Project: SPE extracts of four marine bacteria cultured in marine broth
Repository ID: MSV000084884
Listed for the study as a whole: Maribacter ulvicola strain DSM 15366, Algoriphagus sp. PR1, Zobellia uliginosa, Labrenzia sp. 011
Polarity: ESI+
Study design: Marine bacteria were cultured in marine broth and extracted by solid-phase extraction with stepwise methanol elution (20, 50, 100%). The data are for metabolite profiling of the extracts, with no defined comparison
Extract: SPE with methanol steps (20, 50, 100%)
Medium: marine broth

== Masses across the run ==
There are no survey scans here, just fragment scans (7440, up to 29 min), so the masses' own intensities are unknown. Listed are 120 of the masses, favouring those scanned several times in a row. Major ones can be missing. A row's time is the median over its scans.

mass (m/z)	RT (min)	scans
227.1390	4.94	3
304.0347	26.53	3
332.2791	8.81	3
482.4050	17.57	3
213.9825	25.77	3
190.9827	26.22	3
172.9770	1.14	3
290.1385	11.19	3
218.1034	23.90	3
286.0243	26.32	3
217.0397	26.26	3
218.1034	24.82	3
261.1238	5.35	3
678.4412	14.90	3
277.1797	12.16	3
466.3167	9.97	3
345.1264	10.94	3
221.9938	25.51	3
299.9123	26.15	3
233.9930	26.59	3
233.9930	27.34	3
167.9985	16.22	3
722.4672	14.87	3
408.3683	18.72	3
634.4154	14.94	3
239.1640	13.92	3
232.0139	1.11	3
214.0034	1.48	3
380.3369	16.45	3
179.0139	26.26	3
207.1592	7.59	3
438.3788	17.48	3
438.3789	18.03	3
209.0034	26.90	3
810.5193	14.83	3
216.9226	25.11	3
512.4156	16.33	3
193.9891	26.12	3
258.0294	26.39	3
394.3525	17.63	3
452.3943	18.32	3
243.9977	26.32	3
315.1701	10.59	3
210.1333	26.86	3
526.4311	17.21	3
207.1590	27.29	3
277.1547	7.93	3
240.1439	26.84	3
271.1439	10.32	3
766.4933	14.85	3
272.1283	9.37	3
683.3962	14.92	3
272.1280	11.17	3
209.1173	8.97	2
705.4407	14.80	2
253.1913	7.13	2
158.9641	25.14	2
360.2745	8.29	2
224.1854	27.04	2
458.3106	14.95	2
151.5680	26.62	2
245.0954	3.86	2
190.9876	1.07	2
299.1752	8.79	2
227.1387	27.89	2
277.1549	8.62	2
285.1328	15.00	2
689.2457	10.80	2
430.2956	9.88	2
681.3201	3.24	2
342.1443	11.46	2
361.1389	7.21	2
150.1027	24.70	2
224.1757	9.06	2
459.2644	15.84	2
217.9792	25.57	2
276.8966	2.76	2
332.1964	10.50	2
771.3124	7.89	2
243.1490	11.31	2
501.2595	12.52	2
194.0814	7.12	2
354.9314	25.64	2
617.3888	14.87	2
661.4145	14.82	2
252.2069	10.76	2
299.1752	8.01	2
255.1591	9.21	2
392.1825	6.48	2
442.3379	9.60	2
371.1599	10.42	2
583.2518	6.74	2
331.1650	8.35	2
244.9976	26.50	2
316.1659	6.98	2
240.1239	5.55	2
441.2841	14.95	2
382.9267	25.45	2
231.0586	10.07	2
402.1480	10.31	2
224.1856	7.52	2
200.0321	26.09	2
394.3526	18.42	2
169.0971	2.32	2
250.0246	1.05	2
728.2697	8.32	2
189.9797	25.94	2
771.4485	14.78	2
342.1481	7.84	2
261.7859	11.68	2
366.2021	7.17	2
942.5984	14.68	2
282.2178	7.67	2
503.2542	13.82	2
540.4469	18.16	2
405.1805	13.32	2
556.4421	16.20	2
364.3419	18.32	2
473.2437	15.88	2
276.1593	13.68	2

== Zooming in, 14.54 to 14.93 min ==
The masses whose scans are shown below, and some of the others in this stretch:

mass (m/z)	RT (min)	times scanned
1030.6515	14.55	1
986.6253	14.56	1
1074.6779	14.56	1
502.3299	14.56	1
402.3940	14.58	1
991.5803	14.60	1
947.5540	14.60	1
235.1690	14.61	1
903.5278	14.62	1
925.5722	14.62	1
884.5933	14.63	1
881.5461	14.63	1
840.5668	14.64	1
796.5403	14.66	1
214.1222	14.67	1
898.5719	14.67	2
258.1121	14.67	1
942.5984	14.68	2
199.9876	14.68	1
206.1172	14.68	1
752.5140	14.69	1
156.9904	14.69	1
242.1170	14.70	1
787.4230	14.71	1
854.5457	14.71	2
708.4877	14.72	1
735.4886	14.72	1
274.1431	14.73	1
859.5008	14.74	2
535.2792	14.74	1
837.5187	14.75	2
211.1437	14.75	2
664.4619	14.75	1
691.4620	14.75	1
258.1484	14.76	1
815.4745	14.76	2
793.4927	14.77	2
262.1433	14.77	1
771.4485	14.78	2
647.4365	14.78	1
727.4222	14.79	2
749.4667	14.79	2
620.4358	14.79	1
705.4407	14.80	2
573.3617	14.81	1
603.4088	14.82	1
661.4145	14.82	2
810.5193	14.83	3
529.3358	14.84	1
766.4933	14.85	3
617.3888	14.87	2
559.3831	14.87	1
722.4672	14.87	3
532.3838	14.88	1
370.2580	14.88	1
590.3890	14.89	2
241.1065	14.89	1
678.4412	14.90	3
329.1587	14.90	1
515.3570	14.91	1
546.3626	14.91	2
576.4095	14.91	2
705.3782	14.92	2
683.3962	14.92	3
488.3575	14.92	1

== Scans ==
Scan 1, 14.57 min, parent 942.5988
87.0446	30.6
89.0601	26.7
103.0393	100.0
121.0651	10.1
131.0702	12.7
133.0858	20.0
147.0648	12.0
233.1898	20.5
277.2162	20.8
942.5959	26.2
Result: Likely formula C46H84O18 ([M+NH4]+, ion C46H88NO18+).
Fragment ions: 87.0446 C4H7O2+ | 89.0601 C4H9O2+ | 103.0393 C4H7O3+ | 121.0651 C8H9O+ | 131.0702 C6H11O3+ | 133.0858 C6H13O3+ | 147.0648 C6H11O4+ | 233.1898 C16H25O+ | 277.2162 C18H29O2+ | 942.5959 C46H88NO18+ precursor
Chance of each structure for C46H84O18 [M+NH4]+: 0.31 CCCCCCCCc1ccc(OCCOCCOCCOCCOCCOCCOCCOCCOCCOCCOCCOCCOCCOCCOCCOCC(=O)O)cc1 | 0.12 CC(C)(C)CC(C)(C)c1ccc(OCCOCCOCCOCCOCCOCCOCCOCCOCCOCCOCCOCCOCCOCCOCCOCC(=O)O)cc1 (in silico) | 0.57 none of these

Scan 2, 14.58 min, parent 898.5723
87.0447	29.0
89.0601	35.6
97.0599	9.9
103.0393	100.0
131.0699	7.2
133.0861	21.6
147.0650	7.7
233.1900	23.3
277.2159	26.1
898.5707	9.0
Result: By mass alone: 133.0861 C6H13O3+, 103.0393 C4H7O3+, 89.0601 C4H9O2+, 87.0447 C4H7O2+. Possible markers: 133.0861 (polyethylene glycol unit), 89.0601 (polyethylene glycol unit).

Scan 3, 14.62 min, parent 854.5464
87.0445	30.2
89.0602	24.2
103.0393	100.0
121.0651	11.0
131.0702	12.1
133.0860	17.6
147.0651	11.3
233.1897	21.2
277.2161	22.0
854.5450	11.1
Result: By mass alone: 133.0860 C6H13O3+, 121.0651 C8H9O+, 103.0393 C4H7O3+, 89.0602 C4H9O2+, 87.0445 C4H7O2+. Possible markers: 133.0860 (polyethylene glycol unit), 89.0602 (polyethylene glycol unit).

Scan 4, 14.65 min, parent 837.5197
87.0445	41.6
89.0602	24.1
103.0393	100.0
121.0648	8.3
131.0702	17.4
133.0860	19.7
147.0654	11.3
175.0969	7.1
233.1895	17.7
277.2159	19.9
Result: Best ion formula, uncertain: C42H77O16+.
Fragment ions: 87.0445 C4H7O2+ | 89.0602 C4H9O2+ | 103.0393 C4H7O3+ | 121.0648 C8H9O+ | 131.0702 C6H11O3+ | 133.0860 C6H13O3+ | 147.0654 C6H11O4+ | 175.0969 C8H15O4+ | 233.1895 C16H25O+ | 277.2159 C18H29O2+
Chance of each structure for C42H76O16 [M+H]+: 0.18 CCCCCCCCc1ccc(OCCOCCOCCOCCOCCOCCOCCOCCOCCOCCOCCOCCOCCOCC(=O)O)cc1 | 0.10 CC(C)(C)CC(C)(C)c1ccc(OCCOCCOCCOCCOCCOCCOCCOCCOCCOCCOCCOCCOCCOCC(=O)O)cc1 (in silico) | 0.72 none of these

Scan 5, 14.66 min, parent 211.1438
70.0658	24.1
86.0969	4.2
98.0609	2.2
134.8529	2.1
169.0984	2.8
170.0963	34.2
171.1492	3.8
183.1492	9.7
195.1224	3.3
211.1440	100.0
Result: Ion formula C11H19N2O2+; adduct and structure open. Likely class: Carboxylic acids and derivatives.
Fragment ions: 70.0658 C4H8N+ (loss of C7H11NO2) | 86.0969 C5H12N+ (loss of C6H7NO2) | 98.0609 C5H8NO+ (loss of C6H11NO) | 183.1492 C10H19N2O+ (loss of CO) | 211.1440 C11H19N2O2+ precursor

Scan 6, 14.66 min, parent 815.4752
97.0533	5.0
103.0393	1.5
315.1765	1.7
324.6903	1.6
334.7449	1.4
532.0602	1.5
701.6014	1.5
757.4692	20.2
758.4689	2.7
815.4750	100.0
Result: Likely formula C40H72O15 ([M+Na]+, ion C40H72NaO15+). Another ion of the same compound would help confirm this.
Fragment ions: 103.0393 C4H7O3+ | 315.1765 C14H28NaO6+ | 815.4750 C40H72NaO15+ precursor

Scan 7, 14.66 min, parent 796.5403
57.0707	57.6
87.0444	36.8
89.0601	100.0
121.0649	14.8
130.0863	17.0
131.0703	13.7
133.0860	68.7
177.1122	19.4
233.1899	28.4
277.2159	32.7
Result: Likely formula C40H74O14 ([M+NH4]+, ion C40H78NO14+). Likely class: Benzene and substituted derivatives.
Fragment ions: 57.0707 C4H9+ | 87.0444 C4H7O2+ | 89.0601 C4H9O2+ | 121.0649 C8H9O+ | 131.0703 C6H11O3+ | 133.0860 C6H13O3+ | 177.1122 C8H17O4+ | 233.1899 C16H25O+ | 277.2159 C18H29O2+
Chance of each structure for C40H74O14 [M+NH4]+: 0.48 Triton X-100.13, CC(C)(C)CC(C)(C)c1ccc(OCCOCCOCCOCCOCCOCCOCCOCCOCCOCCOCCOCCOCCO)cc1 | 0.15 CCCCCCCCc1ccc(OCCOCCOCCOCCOCCOCCOCCOCCOCCOCCOCCOCCOCCO)cc1 | 0.37 none of these

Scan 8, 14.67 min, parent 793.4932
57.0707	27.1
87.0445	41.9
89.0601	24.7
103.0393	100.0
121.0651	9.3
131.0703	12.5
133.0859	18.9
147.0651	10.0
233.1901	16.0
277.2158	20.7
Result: Elutes with scan 6, and together they fit one molecule, C40H72O15, as [M+Na]+ there and [M+H]+ here. The ion is then C40H73O15+.
Fragment ions: 57.0707 C4H9+ | 87.0445 C4H7O2+ | 89.0601 C4H9O2+ | 103.0393 C4H7O3+ | 121.0651 C8H9O+ | 131.0703 C6H11O3+ | 133.0859 C6H13O3+ | 147.0651 C6H11O4+ | 233.1901 C16H25O+ | 277.2158 C18H29O2+

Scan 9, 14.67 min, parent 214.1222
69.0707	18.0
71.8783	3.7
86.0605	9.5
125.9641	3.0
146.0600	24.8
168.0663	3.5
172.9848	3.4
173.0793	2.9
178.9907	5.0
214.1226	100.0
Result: Likely formula C14H15NO ([M+H]+, ion C14H16NO+).
Fragment ions: 69.0707 C5H9+ (loss of C9H7NO) | 86.0605 C4H8NO+ (loss of C10H8) | 146.0600 C9H8NO+ (loss of C5H8) | 214.1226 C14H16NO+ precursor
Chance of each structure for C14H15NO [M+H]+: 0.07 6-(3-methylbut-2-enyl)-1H-indole-3-carbaldehyde, CC(C)=CCc1ccc2c(C=O)c[nH]c2c1 | 0.05 1-(3-methylbut-2-enyl)indole-3-carbaldehyde, CC(C)=CCn1cc(C=O)c2ccccc21 | 0.04 2-(2-methyl-3-en-2-yl)-1H-indole-3-carbaldehyde, C=CC(C)(C)c1[nH]c2ccccc2c1C=O | 0.84 none of these

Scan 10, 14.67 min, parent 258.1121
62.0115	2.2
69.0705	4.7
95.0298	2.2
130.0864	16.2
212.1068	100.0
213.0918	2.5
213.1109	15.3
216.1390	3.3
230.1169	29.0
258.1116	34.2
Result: Ion formula C15H16NO3+; adduct and structure open.
Fragment ions: 69.0705 C5H9+ (loss of C10H7NO3) | 212.1068 C14H14NO+ (loss of CH2O2) | 230.1169 C14H16NO2+ (loss of CO) | 258.1116 C15H16NO3+ precursor
Chance of each structure for C15H15NO3 [M+H]+: 0.04 CC1(C)CCn2cc(C(=O)C(=O)O)c3cccc1c32 | 0.04 tolmetin, Cc1ccc(C(=O)c2ccc(CC(=O)O)n2C)cc1 | 0.04 CC1(C)CCc2cccc3c(C(=O)C(=O)O)cn1c23 | 0.88 none of these

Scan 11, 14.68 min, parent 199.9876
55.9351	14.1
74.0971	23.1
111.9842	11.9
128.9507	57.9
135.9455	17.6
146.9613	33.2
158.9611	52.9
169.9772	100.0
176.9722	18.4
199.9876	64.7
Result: Likely iron adduct ion: FeC5H8N2O3+.

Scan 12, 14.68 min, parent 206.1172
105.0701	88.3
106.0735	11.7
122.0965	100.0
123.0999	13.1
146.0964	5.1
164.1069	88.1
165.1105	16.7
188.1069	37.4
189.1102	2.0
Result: Likely formula C12H15NO2 ([M+H]+, ion C12H16NO2+).
Fragment ions: 105.0701 C8H9+ (loss of C4H7NO2) | 122.0965 C8H12N+ (loss of C4H4O2) | 146.0964 C10H12N+ (loss of C2H4O2) | 164.1069 C10H14NO+ (loss of C2H2O) | 188.1069 C12H14NO+ (loss of H2O)

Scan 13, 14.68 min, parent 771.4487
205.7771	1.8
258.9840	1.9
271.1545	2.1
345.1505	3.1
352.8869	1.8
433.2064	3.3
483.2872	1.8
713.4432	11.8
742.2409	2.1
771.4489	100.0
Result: Likely formula C38H68O14 ([M+Na]+, ion C38H68NaO14+). Another ion of the same compound would help confirm this.
Fragment ions: 271.1545 C14H23O5+ | 771.4489 C38H68NaO14+ precursor

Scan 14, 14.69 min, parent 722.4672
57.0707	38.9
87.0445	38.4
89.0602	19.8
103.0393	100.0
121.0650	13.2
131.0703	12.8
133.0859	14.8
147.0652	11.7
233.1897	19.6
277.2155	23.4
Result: [M+NH4]+ of C36H64O13; a weak lead is CC(C)(C)CC(C)(C)c1ccc(OCCOCCOCCOCCOCCOCCOCCOCCOCCOCCOCC(=O)O)cc1 or something close to it.
Fragment ions: 57.0707 C4H9+ | 87.0445 C4H7O2+ | 89.0602 C4H9O2+ | 103.0393 C4H7O3+ | 121.0650 C8H9O+ | 131.0703 C6H11O3+ | 133.0859 C6H13O3+ | 147.0652 C6H11O4+ | 233.1897 C16H25O+ | 277.2155 C18H29O2+
Chance of each structure for C36H64O13 [M+NH4]+: 0.45 CC(C)(C)CC(C)(C)c1ccc(OCCOCCOCCOCCOCCOCCOCCOCCOCCOCCOCC(=O)O)cc1 | 0.27 CCCCCCCCc1ccc(OCCOCCOCCOCCOCCOCCOCCOCCOCCOCCOCC(=O)O)cc1 | 0.28 none of these

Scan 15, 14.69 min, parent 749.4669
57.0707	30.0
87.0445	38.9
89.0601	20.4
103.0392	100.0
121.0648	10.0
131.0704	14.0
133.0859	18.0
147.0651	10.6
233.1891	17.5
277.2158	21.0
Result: Comes out with scan 13, and the two masses fit one molecule, C38H68O14, as [M+Na]+ there and [M+H]+ here. So this ion is probably C38H69O14+.
Fragment ions: 57.0707 C4H9+ | 87.0445 C4H7O2+ | 89.0601 C4H9O2+ | 103.0392 C4H7O3+ | 121.0648 C8H9O+ | 131.0704 C6H11O3+ | 133.0859 C6H13O3+ | 147.0651 C6H11O4+ | 233.1891 C16H25O+ | 277.2158 C18H29O2+

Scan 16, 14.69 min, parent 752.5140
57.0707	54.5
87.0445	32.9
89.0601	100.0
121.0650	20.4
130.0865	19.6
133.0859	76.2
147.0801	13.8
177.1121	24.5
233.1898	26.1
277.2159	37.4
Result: Likely CC(C)(C)CC(C)(C)c1ccc(OCCOCCOCCOCCOCCOCCOCCOCCOCCOCCOCCOCCO)cc1 (C38H70O13, [M+NH4]+).
Fragment ions: 57.0707 C4H9+ from *C(C)(C)C | 87.0445 C4H7O2+ | 89.0601 C4H9O2+ from *CCOCCO | 121.0650 C8H9O+ | 133.0859 C6H13O3+ from *CCOCCOCCO | 147.0801 C10H11O+ | 177.1121 C8H17O4+ from *CCOCCOCCOCCO | 233.1898 C16H25O+ from *CCOc1ccc(C(C)(C)CC(C)(C)C)cc1 | 277.2159 C18H29O2+ from *CCOCCOc1ccc(C(C)(C)CC(C)(C)C)cc1
Chance of each structure for C38H70O13 [M+NH4]+: 0.74 CC(C)(C)CC(C)(C)c1ccc(OCCOCCOCCOCCOCCOCCOCCOCCOCCOCCOCCOCCO)cc1 | 0.04 CCCCCCCCc1ccc(OCCOCCOCCOCCOCCOCCOCCOCCOCCOCCOCCOCCO)cc1 | 0.22 none of these

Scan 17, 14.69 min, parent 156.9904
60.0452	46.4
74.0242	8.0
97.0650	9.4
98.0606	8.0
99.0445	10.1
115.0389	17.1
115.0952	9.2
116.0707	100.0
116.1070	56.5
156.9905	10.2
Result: Unknown.

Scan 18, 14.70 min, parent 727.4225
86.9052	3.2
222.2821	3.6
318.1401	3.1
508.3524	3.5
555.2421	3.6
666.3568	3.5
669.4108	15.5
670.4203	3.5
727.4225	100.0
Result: Ion formula C36H64NaO13+; adduct and structure open. Another ion of the same compound would help confirm this.

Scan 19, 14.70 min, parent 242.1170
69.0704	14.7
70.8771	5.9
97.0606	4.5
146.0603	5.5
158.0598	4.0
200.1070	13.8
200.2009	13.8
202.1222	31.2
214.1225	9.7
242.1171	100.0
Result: Best ion formula, uncertain: C15H16NO2+.
Fragment ions: 69.0704 C5H9+ (loss of C10H7NO2) | 146.0603 C9H8NO+ (loss of C6H8O) | 158.0598 C10H8NO+ (loss of C5H8O) | 200.1070 C13H14NO+ (loss of C2H2O) | 214.1225 C14H16NO+ (loss of CO) | 242.1171 C15H16NO2+ precursor

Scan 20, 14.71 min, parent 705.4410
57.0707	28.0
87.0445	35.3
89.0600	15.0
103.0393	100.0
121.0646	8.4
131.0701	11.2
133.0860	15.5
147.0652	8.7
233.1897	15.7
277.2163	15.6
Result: Comes out with scan 14, and the two masses fit one molecule, C36H64O13, as [M+NH4]+ there and [M+H]+ here. That would make the ion C36H65O13+.
Fragment ions: 57.0707 C4H9+ | 87.0445 C4H7O2+ | 89.0600 C4H9O2+ | 103.0393 C4H7O3+ | 121.0646 C8H9O+ | 131.0701 C6H11O3+ | 133.0860 C6H13O3+ | 147.0652 C6H11O4+ | 233.1897 C16H25O+ | 277.2163 C18H29O2+

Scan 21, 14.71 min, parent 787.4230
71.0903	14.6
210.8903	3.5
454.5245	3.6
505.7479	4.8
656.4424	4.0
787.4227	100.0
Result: Comes out with scan 13, and together they fit one molecule, C38H68O14, as [M+Na]+ there and [M+K]+ here. That would make the ion C38H68KO14+.

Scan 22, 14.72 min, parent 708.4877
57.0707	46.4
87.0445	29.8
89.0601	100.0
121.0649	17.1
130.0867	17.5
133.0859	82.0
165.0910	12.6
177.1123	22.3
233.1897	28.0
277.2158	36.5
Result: Likely Octoxynol-11, CC(C)(C)CC(C)(C)c1ccc(OCCOCCOCCOCCOCCOCCOCCOCCOCCOCCOCCO)cc1 (C36H66O12, [M+NH4]+).
Fragment ions: 57.0707 C4H9+ from *C(C)(C)C | 87.0445 C4H7O2+ | 89.0601 C4H9O2+ from *CCOCCO | 121.0649 C8H9O+ | 133.0859 C6H13O3+ from *CCOCCOCCO | 165.0910 C10H13O2+ | 177.1123 C8H17O4+ from *CCOCCOCCOCCO | 233.1897 C16H25O+ from *CCOc1ccc(C(C)(C)CC(C)(C)C)cc1 | 277.2158 C18H29O2+ from *CCOCCOc1ccc(C(C)(C)CC(C)(C)C)cc1
Chance of each structure for C36H66O12 [M+NH4]+: 0.74 Octoxynol-11, CC(C)(C)CC(C)(C)c1ccc(OCCOCCOCCOCCOCCOCCOCCOCCOCCOCCOCCO)cc1 | 0.03 CCCCCCCCc1ccc(OCCOCCOCCOCCOCCOCCOCCOCCOCCOCCOCCO)cc1 | 0.23 none of these

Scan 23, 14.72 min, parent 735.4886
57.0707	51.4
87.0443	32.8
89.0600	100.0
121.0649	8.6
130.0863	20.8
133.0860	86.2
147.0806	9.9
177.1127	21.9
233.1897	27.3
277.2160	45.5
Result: Comes out with scan 16, and the two masses fit one molecule, C38H70O13, as [M+NH4]+ there and [M+H]+ here. Tentatively CC(C)(C)CC(C)(C)c1ccc(OCCOCCOCCOCCOCCOCCOCCOCCOCCOCCOCCOCCO)cc1 (C38H70O13, [M+H]+). Likely class: Benzene and substituted derivatives.
Fragment ions: 57.0707 C4H9+ | 87.0443 C4H7O2+ | 89.0600 C4H9O2+ | 121.0649 C8H9O+ | 133.0860 C6H13O3+ | 147.0806 C10H11O+ | 177.1127 C8H17O4+ | 233.1897 C16H25O+ | 277.2160 C18H29O2+
Chance of each structure for C38H70O13 [M+H]+: 0.52 CC(C)(C)CC(C)(C)c1ccc(OCCOCCOCCOCCOCCOCCOCCOCCOCCOCCOCCOCCO)cc1 | 0.06 CCCCCCCCc1ccc(OCCOCCOCCOCCOCCOCCOCCOCCOCCOCCOCCOCCO)cc1 | 0.42 none of these

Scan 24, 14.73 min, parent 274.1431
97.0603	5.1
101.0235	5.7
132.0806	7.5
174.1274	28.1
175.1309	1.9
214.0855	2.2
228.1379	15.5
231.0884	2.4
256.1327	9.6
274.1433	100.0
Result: Ion formula C16H20NO3+; adduct and structure open.
Fragment ions: 101.0235 C4H5O3+ (loss of C12H15N) | 132.0806 C9H10N+ (loss of C7H10O3) | 174.1274 C12H16N+ (loss of C4H4O3) | 214.0855 C13H12NO2+ (loss of C3H8O) | 228.1379 C15H18NO+ (loss of CH2O2) | 256.1327 C16H18NO2+ (loss of H2O) | 274.1433 C16H20NO3+ precursor

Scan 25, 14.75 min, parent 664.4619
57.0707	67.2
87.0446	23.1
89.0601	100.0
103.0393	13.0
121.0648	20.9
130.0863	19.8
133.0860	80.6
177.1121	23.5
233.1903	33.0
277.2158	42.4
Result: Ion formula C34H66NO11+; adduct and structure open.
Fragment ions: 57.0707 C4H9+ | 87.0446 C4H7O2+ | 89.0601 C4H9O2+ | 103.0393 C4H7O3+ | 121.0648 C8H9O+ | 133.0860 C6H13O3+ | 177.1121 C8H17O4+ | 233.1903 C16H25O+ | 277.2158 C18H29O2+

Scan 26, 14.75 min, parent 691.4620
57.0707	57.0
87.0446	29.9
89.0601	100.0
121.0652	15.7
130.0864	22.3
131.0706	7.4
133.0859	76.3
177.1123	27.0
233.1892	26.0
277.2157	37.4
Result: Elutes with scan 22, and the two masses fit one molecule, C36H66O12, as [M+NH4]+ there and [M+H]+ here. Tentatively Octoxynol-11, CC(C)(C)CC(C)(C)c1ccc(OCCOCCOCCOCCOCCOCCOCCOCCOCCOCCOCCO)cc1 (C36H66O12, [M+H]+).
Fragment ions: 57.0707 C4H9+ | 87.0446 C4H7O2+ | 89.0601 C4H9O2+ | 121.0652 C8H9O+ | 131.0706 C6H11O3+ | 133.0859 C6H13O3+ | 177.1123 C8H17O4+ | 233.1892 C16H25O+ | 277.2157 C18H29O2+
Chance of each structure for C36H66O12 [M+H]+: 0.52 Octoxynol-11, CC(C)(C)CC(C)(C)c1ccc(OCCOCCOCCOCCOCCOCCOCCOCCOCCOCCOCCO)cc1 | 0.05 CCCCCCCCc1ccc(OCCOCCOCCOCCOCCOCCOCCOCCOCCOCCOCCO)cc1 | 0.43 none of these

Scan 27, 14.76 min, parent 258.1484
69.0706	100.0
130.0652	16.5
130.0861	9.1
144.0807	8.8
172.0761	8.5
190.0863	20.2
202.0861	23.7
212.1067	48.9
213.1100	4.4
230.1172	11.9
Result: Likely formula C16H19NO2 ([M+H]+, ion C16H20NO2+). Likely class: Indoles and derivatives.
Fragment ions: 69.0706 C5H9+ (loss of C11H11NO2) | 130.0652 C9H8N+ (loss of C7H12O2) | 130.0861 C6H12NO2+ (loss of C10H8) | 144.0807 C10H10N+ (loss of C6H10O2) | 172.0761 C11H10NO+ (loss of C5H10O) | 190.0863 C11H12NO2+ (loss of C5H8) | 202.0861 C12H12NO2+ (loss of C4H8) | 212.1067 C14H14NO+ (loss of C2H6O) | 230.1172 C14H16NO2+ (loss of C2H4)
Chance of each structure for C16H19NO2 [M+H]+: 0.09 CC(C)=CCOC(=O)CCc1c[nH]c2ccccc12 (in silico) | 0.04 3-[1-(3-methylbut-2-enyl)indol-3-yl]propanoic acid, CC(C)=CCn1cc(CCC(=O)O)c2ccccc21 | 0.87 none of these

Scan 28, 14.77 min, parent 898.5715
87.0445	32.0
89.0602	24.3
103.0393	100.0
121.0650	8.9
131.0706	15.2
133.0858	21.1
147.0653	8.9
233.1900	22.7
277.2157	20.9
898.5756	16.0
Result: By mass alone: 131.0706 C6H11O3+, 121.0650 C8H9O+, 103.0393 C4H7O3+, 89.0602 C4H9O2+, 87.0445 C4H7O2+. Possible markers: 89.0602 (polyethylene glycol unit).

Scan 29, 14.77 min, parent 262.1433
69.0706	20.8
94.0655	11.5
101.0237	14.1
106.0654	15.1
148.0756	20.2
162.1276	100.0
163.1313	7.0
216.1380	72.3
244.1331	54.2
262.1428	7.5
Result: Likely formula C15H19NO3 ([M+H]+, ion C15H20NO3+).
Fragment ions: 69.0706 C5H9+ (loss of C10H11NO3) | 94.0655 C6H8N+ (loss of C9H12O3) | 101.0237 C4H5O3+ (loss of C11H15N) | 106.0654 C7H8N+ (loss of C8H12O3) | 148.0756 C9H10NO+ (loss of C6H10O2) | 162.1276 C11H16N+ (loss of C4H4O3) | 216.1380 C14H18NO+ (loss of CH2O2) | 244.1331 C15H18NO2+ (loss of H2O) | 262.1428 C15H20NO3+ precursor

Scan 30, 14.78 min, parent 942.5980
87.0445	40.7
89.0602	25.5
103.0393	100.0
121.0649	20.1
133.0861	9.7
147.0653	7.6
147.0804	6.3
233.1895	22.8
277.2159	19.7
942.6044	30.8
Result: Likely formula C46H84O18 ([M+NH4]+, ion C46H88NO18+).
Fragment ions: 87.0445 C4H7O2+ | 89.0602 C4H9O2+ | 103.0393 C4H7O3+ | 121.0649 C8H9O+ | 133.0861 C6H13O3+ | 147.0653 C6H11O4+ | 147.0804 C10H11O+ | 233.1895 C16H25O+ | 277.2159 C18H29O2+ | 942.6044 C46H88NO18+ precursor
Chance of each structure for C46H84O18 [M+NH4]+: 0.31 CCCCCCCCc1ccc(OCCOCCOCCOCCOCCOCCOCCOCCOCCOCCOCCOCCOCCOCCOCCOCC(=O)O)cc1 | 0.12 CC(C)(C)CC(C)(C)c1ccc(OCCOCCOCCOCCOCCOCCOCCOCCOCCOCCOCCOCCOCCOCCOCCOCC(=O)O)cc1 (in silico) | 0.57 none of these

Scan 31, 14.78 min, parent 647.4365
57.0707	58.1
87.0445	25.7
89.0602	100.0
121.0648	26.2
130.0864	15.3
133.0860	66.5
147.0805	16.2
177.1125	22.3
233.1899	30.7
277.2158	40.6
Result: Likely formula C34H62O11 ([M+H]+, ion C34H63O11+). Likely class: Benzene and substituted derivatives.
Fragment ions: 57.0707 C4H9+ | 87.0445 C4H7O2+ | 89.0602 C4H9O2+ | 121.0648 C8H9O+ | 133.0860 C6H13O3+ | 147.0805 C10H11O+ | 177.1125 C8H17O4+ | 233.1899 C16H25O+ | 277.2158 C18H29O2+
Chance of each structure for C34H62O11 [M+H]+: 0.46 Oxtoxynol-10, CC(C)(C)CC(C)(C)c1ccc(OCCOCCOCCOCCOCCOCCOCCOCCOCCOCCO)cc1 | 0.54 none of these

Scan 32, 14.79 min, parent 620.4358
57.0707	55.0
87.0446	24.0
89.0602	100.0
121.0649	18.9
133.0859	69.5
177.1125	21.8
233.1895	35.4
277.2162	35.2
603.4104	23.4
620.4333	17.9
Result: Ion formula C32H62NO10+; adduct and structure open.
Fragment ions: 57.0707 C4H9+ | 87.0446 C4H7O2+ | 89.0602 C4H9O2+ | 121.0649 C8H9O+ | 133.0859 C6H13O3+ | 177.1125 C8H17O4+ | 233.1895 C16H25O+ | 277.2162 C18H29O2+ | 603.4104 C32H59O10+ (loss of NH3) | 620.4333 C32H62NO10+ precursor

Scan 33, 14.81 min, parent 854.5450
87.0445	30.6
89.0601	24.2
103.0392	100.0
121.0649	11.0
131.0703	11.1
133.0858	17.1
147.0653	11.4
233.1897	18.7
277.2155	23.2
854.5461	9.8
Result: By mass alone: 131.0703 C6H11O3+, 121.0649 C8H9O+, 103.0392 C4H7O3+, 89.0601 C4H9O2+, 87.0445 C4H7O2+. Possible markers: 89.0601 (polyethylene glycol unit).

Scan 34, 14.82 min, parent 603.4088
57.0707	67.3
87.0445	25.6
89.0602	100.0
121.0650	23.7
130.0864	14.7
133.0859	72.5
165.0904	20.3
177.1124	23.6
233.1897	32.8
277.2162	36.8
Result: Tentatively Igepal CA, CC(C)(C)CC(C)(C)c1ccc(OCCOCCOCCOCCOCCOCCOCCOCCOCCO)cc1 (C32H58O10, [M+H]+). Likely class: Benzene and substituted derivatives.
Fragment ions: 57.0707 C4H9+ | 87.0445 C4H7O2+ | 89.0602 C4H9O2+ | 121.0650 C8H9O+ | 133.0859 C6H13O3+ | 165.0904 C10H13O2+ | 177.1124 C8H17O4+ | 233.1897 C16H25O+ | 277.2162 C18H29O2+
Chance of each structure for C32H58O10 [M+H]+: 0.57 Igepal CA, CC(C)(C)CC(C)(C)c1ccc(OCCOCCOCCOCCOCCOCCOCCOCCOCCO)cc1 | 0.43 none of these

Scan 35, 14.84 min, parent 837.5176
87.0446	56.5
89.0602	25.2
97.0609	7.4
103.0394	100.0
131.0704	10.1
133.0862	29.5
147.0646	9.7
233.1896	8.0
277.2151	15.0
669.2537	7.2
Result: Best ion formula, uncertain: C42H77O16+.
Fragment ions: 87.0446 C4H7O2+ | 89.0602 C4H9O2+ | 103.0394 C4H7O3+ | 131.0704 C6H11O3+ | 133.0862 C6H13O3+ | 147.0646 C6H11O4+ | 233.1896 C16H25O+ | 277.2151 C18H29O2+
Chance of each structure for C42H76O16 [M+H]+: 0.18 CCCCCCCCc1ccc(OCCOCCOCCOCCOCCOCCOCCOCCOCCOCCOCCOCCOCCOCC(=O)O)cc1 | 0.10 CC(C)(C)CC(C)(C)c1ccc(OCCOCCOCCOCCOCCOCCOCCOCCOCCOCCOCCOCCOCCOCC(=O)O)cc1 (in silico) | 0.72 none of these

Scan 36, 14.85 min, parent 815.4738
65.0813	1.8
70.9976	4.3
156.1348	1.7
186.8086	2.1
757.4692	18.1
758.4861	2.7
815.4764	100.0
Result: Likely formula C40H72O15 ([M+Na]+, ion C40H72NaO15+). Another ion of the same compound would help confirm this.

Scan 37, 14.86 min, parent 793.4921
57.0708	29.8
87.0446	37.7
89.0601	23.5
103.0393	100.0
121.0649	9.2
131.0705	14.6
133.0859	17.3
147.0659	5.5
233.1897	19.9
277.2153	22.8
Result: This mass peaks at the same time as that of scan 6, and together they fit one molecule, C40H72O15, as [M+Na]+ there and [M+H]+ here. So this ion is probably C40H73O15+.
Fragment ions: 57.0708 C4H9+ | 87.0446 C4H7O2+ | 89.0601 C4H9O2+ | 103.0393 C4H7O3+ | 121.0649 C8H9O+ | 131.0705 C6H11O3+ | 133.0859 C6H13O3+ | 147.0659 C6H11O4+ | 233.1897 C16H25O+ | 277.2153 C18H29O2+

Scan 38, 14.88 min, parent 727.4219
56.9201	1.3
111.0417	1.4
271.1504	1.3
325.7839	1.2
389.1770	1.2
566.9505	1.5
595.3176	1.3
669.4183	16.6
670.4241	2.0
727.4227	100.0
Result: Likely formula C36H64O13 ([M+Na]+, ion C36H64NaO13+). Another ion of the same compound would help confirm this.
Fragment ions: 111.0417 C4H8NaO2+ | 271.1504 C12H24NaO5+ | 389.1770 C16H30NaO9+ | 727.4227 C36H64NaO13+ precursor

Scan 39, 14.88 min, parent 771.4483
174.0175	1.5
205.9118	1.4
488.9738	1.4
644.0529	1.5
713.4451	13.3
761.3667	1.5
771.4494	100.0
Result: Likely formula C38H68O14 ([M+Na]+, ion C38H68NaO14+). Another ion of the same compound would help confirm this.

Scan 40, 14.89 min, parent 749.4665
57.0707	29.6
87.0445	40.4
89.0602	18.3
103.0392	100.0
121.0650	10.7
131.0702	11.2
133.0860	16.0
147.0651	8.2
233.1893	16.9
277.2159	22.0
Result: This mass peaks at the same time as that of scan 13, and together they fit one molecule, C38H68O14, as [M+Na]+ there and [M+H]+ here. That would make the ion C38H69O14+.
Fragment ions: 57.0707 C4H9+ | 87.0445 C4H7O2+ | 89.0602 C4H9O2+ | 103.0392 C4H7O3+ | 121.0650 C8H9O+ | 131.0702 C6H11O3+ | 133.0860 C6H13O3+ | 147.0651 C6H11O4+ | 233.1893 C16H25O+ | 277.2159 C18H29O2+

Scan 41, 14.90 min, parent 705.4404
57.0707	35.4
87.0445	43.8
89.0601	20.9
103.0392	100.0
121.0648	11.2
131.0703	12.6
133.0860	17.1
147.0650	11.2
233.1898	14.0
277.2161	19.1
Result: This mass peaks at the same time as that of scan 14, and the two masses fit one molecule, C36H64O13, as [M+NH4]+ there and [M+H]+ here. So this ion is probably C36H65O13+.
Fragment ions: 57.0707 C4H9+ | 87.0445 C4H7O2+ | 89.0601 C4H9O2+ | 103.0392 C4H7O3+ | 121.0648 C8H9O+ | 131.0703 C6H11O3+ | 133.0860 C6H13O3+ | 147.0650 C6H11O4+ | 233.1898 C16H25O+ | 277.2161 C18H29O2+

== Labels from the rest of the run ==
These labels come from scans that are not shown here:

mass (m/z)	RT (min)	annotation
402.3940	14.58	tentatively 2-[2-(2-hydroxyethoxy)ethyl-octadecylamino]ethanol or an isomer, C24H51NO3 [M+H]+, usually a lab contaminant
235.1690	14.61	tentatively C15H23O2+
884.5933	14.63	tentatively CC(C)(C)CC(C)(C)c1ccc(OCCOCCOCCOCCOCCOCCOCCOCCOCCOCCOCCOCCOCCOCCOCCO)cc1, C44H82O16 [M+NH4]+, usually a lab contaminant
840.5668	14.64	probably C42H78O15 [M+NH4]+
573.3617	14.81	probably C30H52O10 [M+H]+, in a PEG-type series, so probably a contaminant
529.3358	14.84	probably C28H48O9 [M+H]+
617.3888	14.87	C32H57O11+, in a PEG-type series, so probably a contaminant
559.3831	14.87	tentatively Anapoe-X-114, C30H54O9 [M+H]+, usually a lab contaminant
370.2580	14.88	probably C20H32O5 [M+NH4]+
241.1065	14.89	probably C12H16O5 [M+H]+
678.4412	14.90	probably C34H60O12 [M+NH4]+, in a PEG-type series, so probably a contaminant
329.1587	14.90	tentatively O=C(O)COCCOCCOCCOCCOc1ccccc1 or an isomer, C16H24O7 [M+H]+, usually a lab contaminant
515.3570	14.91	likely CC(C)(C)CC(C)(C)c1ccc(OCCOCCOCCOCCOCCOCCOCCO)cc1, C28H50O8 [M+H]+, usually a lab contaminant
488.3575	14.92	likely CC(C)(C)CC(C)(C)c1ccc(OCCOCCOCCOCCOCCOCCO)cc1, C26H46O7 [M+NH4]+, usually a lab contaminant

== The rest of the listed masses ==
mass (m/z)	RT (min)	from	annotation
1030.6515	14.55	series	probably an ethoxylated polymer, in a series 44.026 Da apart in neutral mass
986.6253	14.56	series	probably an ethoxylated polymer, in a series 44.026 Da apart in neutral mass
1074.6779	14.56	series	probably an ethoxylated polymer, in a series 44.026 Da apart in neutral mass
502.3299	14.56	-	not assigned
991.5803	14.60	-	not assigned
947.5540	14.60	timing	probably [M+Na]+ of the molecule that gives 942.5984 (C46H84O18), in a PEG-type series, so probably a contaminant
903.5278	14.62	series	probably an ethoxylated polymer, in a series 44.026 Da apart in neutral mass
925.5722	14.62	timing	probably [M+H]+ of the molecule that gives 942.5984 (C46H84O18), in a PEG-type series, so probably a contaminant
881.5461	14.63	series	probably an ethoxylated polymer, in a series 44.026 Da apart in neutral mass
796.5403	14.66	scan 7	probably C40H74O14 [M+NH4]+
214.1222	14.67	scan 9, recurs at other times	probably C14H15NO [M+H]+ (perhaps background, or a peak's tail)
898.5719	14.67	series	probably an ethoxylated polymer, in a series 44.026 Da apart in neutral mass
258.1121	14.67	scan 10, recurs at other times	C15H16NO3+ (perhaps background, or a peak's tail)
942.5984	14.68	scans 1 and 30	probably C46H84O18 [M+NH4]+, in a PEG-type series, so probably a contaminant
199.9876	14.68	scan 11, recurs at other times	probably an iron adduct ion (perhaps background, or a peak's tail)
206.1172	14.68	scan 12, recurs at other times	probably C12H15NO2 [M+H]+ (perhaps background, or a peak's tail)
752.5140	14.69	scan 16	likely CC(C)(C)CC(C)(C)c1ccc(OCCOCCOCCOCCOCCOCCOCCOCCOCCOCCOCCOCCO)cc1, C38H70O13 [M+NH4]+, usually a lab contaminant
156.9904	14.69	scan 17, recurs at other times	not assigned (perhaps background, or a peak's tail)
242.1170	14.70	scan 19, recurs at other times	tentatively C15H16NO2+ (perhaps background, or a peak's tail)
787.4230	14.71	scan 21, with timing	probably [M+K]+ of the molecule that gives 771.4485 (C38H68O14), in a PEG-type series, so probably a contaminant
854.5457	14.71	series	probably an ethoxylated polymer, in a series 44.026 Da apart in neutral mass
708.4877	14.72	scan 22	likely Octoxynol-11, C36H66O12 [M+NH4]+, usually a lab contaminant
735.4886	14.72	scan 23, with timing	probably [M+H]+ of the molecule that gives 752.5140 (C38H70O13), usually a lab contaminant
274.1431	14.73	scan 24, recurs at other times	C16H20NO3+ (perhaps background, or a peak's tail)
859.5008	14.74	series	probably an ethoxylated polymer, in a series 44.026 Da apart in neutral mass
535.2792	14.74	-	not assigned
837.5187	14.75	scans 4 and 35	tentatively C42H77O16+, in a PEG-type series, so probably a contaminant
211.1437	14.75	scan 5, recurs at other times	C11H19N2O2+ (perhaps background, or a peak's tail)
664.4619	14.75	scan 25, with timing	probably [M+NH4]+ of the molecule that gives 647.4365 (C34H62O11)
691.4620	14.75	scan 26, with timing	probably [M+H]+ of the molecule that gives 708.4877 (likely Octoxynol-11), usually a lab contaminant
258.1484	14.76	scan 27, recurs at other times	probably C16H19NO2 [M+H]+ (perhaps background, or a peak's tail)
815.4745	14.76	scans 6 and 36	probably C40H72O15 [M+Na]+, in a PEG-type series, so probably a contaminant
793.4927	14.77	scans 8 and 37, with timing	probably [M+H]+ of the molecule that gives 815.4745 (C40H72O15), in a PEG-type series, so probably a contaminant
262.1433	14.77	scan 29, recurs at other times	probably C15H19NO3 [M+H]+ (perhaps background, or a peak's tail)
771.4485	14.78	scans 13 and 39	probably C38H68O14 [M+Na]+, in a PEG-type series, so probably a contaminant
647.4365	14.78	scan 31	probably C34H62O11 [M+H]+
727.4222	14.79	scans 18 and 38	probably C36H64O13 [M+Na]+, in a PEG-type series, so probably a contaminant
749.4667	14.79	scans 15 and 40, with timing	probably [M+H]+ of the molecule that gives 771.4485 (C38H68O14), in a PEG-type series, so probably a contaminant
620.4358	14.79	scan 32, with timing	probably [M+NH4]+ of the molecule that gives 603.4088 (tentatively Igepal CA), usually a lab contaminant
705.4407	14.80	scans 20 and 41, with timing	probably [M+H]+ of the molecule that gives 722.4672 (C36H64O13), usually a lab contaminant
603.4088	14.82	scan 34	tentatively Igepal CA, C32H58O10 [M+H]+, usually a lab contaminant
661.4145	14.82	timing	probably [M+H]+ of the molecule that gives 678.4412 (C34H60O12), in a PEG-type series, so probably a contaminant
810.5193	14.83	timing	probably [M+NH4]+ of the molecule that gives 815.4745 (C40H72O15), in a PEG-type series, so probably a contaminant
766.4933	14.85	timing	probably [M+NH4]+ of the molecule that gives 771.4485 (C38H68O14), in a PEG-type series, so probably a contaminant
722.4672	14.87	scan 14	tentatively CC(C)(C)CC(C)(C)c1ccc(OCCOCCOCCOCCOCCOCCOCCOCCOCCOCCOCC(=O)O)cc1 or an isomer, C36H64O13 [M+NH4]+, usually a lab contaminant
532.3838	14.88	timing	probably [M+NH4]+ of the molecule that gives 515.3570 (C28H50O8), usually a lab contaminant
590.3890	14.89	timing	probably [M+NH4]+ of the molecule that gives 573.3617 (C30H52O10), in a PEG-type series, so probably a contaminant
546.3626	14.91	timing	probably [M+NH4]+ of the molecule that gives 529.3358 (C28H48O9)
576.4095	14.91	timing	probably [M+NH4]+ of the molecule that gives 559.3831 (tentatively Anapoe-X-114), usually a lab contaminant
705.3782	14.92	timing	probably [M+2Na-H]+ of the molecule that gives 678.4412 (C34H60O12), in a PEG-type series, so probably a contaminant
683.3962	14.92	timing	probably [M+Na]+ of the molecule that gives 678.4412 (C34H60O12), in a PEG-type series, so probably a contaminant

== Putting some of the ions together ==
- At 14.68 min, 3 masses probably come from one molecule, C46H84O18, in a PEG-type series, so probably a contaminant: 942.5984 [M+NH4]+, 925.5722 [M+H]+ and 947.5540 [M+Na]+.
- At 14.69 min, 2 masses probably come from one molecule, likely CC(C)(C)CC(C)(C)c1ccc(OCCOCCOCCOCCOCCOCCOCCOCCOCCOCCOCCOCCO)cc1 (C38H70O13), usually a lab contaminant: 752.5140 [M+NH4]+ and 735.4886 [M+H]+.
- At 14.72 min, 2 masses probably come from one molecule, likely Octoxynol-11 (C36H66O12), usually a lab contaminant: 708.4877 [M+NH4]+ and 691.4620 [M+H]+.
- At 14.76 min, 3 masses probably come from one molecule, C40H72O15, in a PEG-type series, so probably a contaminant: 815.4745 [M+Na]+, 793.4927 [M+H]+ and 810.5193 [M+NH4]+.
- At 14.78 min, 4 masses probably come from one molecule, C38H68O14, in a PEG-type series, so probably a contaminant: 771.4485 [M+Na]+, 749.4667 [M+H]+, 766.4933 [M+NH4]+ and 787.4230 [M+K]+.
- At 14.78 min, 2 masses probably come from one molecule, C34H62O11: 647.4365 [M+H]+ and 664.4619 [M+NH4]+.
- At 14.81 min, 2 masses probably come from one molecule, C30H52O10, in a PEG-type series, so probably a contaminant: 573.3617 [M+H]+ and 590.3890 [M+NH4]+.
- At 14.82 min, 2 masses probably come from one molecule, tentatively Igepal CA (C32H58O10), usually a lab contaminant: 603.4088 [M+H]+ and 620.4358 [M+NH4]+.
- At 14.84 min, 2 masses probably come from one molecule, C28H48O9: 529.3358 [M+H]+ and 546.3626 [M+NH4]+.
- At 14.87 min, 2 masses probably come from one molecule, tentatively Anapoe-X-114 (C30H54O9), usually a lab contaminant: 559.3831 [M+H]+ and 576.4095 [M+NH4]+.
- At 14.87 min, 2 masses probably come from one molecule, tentatively CC(C)(C)CC(C)(C)c1ccc(OCCOCCOCCOCCOCCOCCOCCOCCOCCOCCOCC(=O)O)cc1 or an isomer (C36H64O13), usually a lab contaminant: 722.4672 [M+NH4]+ and 705.4407 [M+H]+.
- At 14.90 min, 4 masses probably come from one molecule, C34H60O12, in a PEG-type series, so probably a contaminant: 678.4412 [M+NH4]+, 661.4145 [M+H]+, 683.3962 [M+Na]+ and 705.3782 [M+2Na-H]+.
- At 14.91 min, 2 masses probably come from one molecule, likely CC(C)(C)CC(C)(C)c1ccc(OCCOCCOCCOCCOCCOCCOCCO)cc1 (C28H50O8), usually a lab contaminant: 515.3570 [M+H]+ and 532.3838 [M+NH4]+.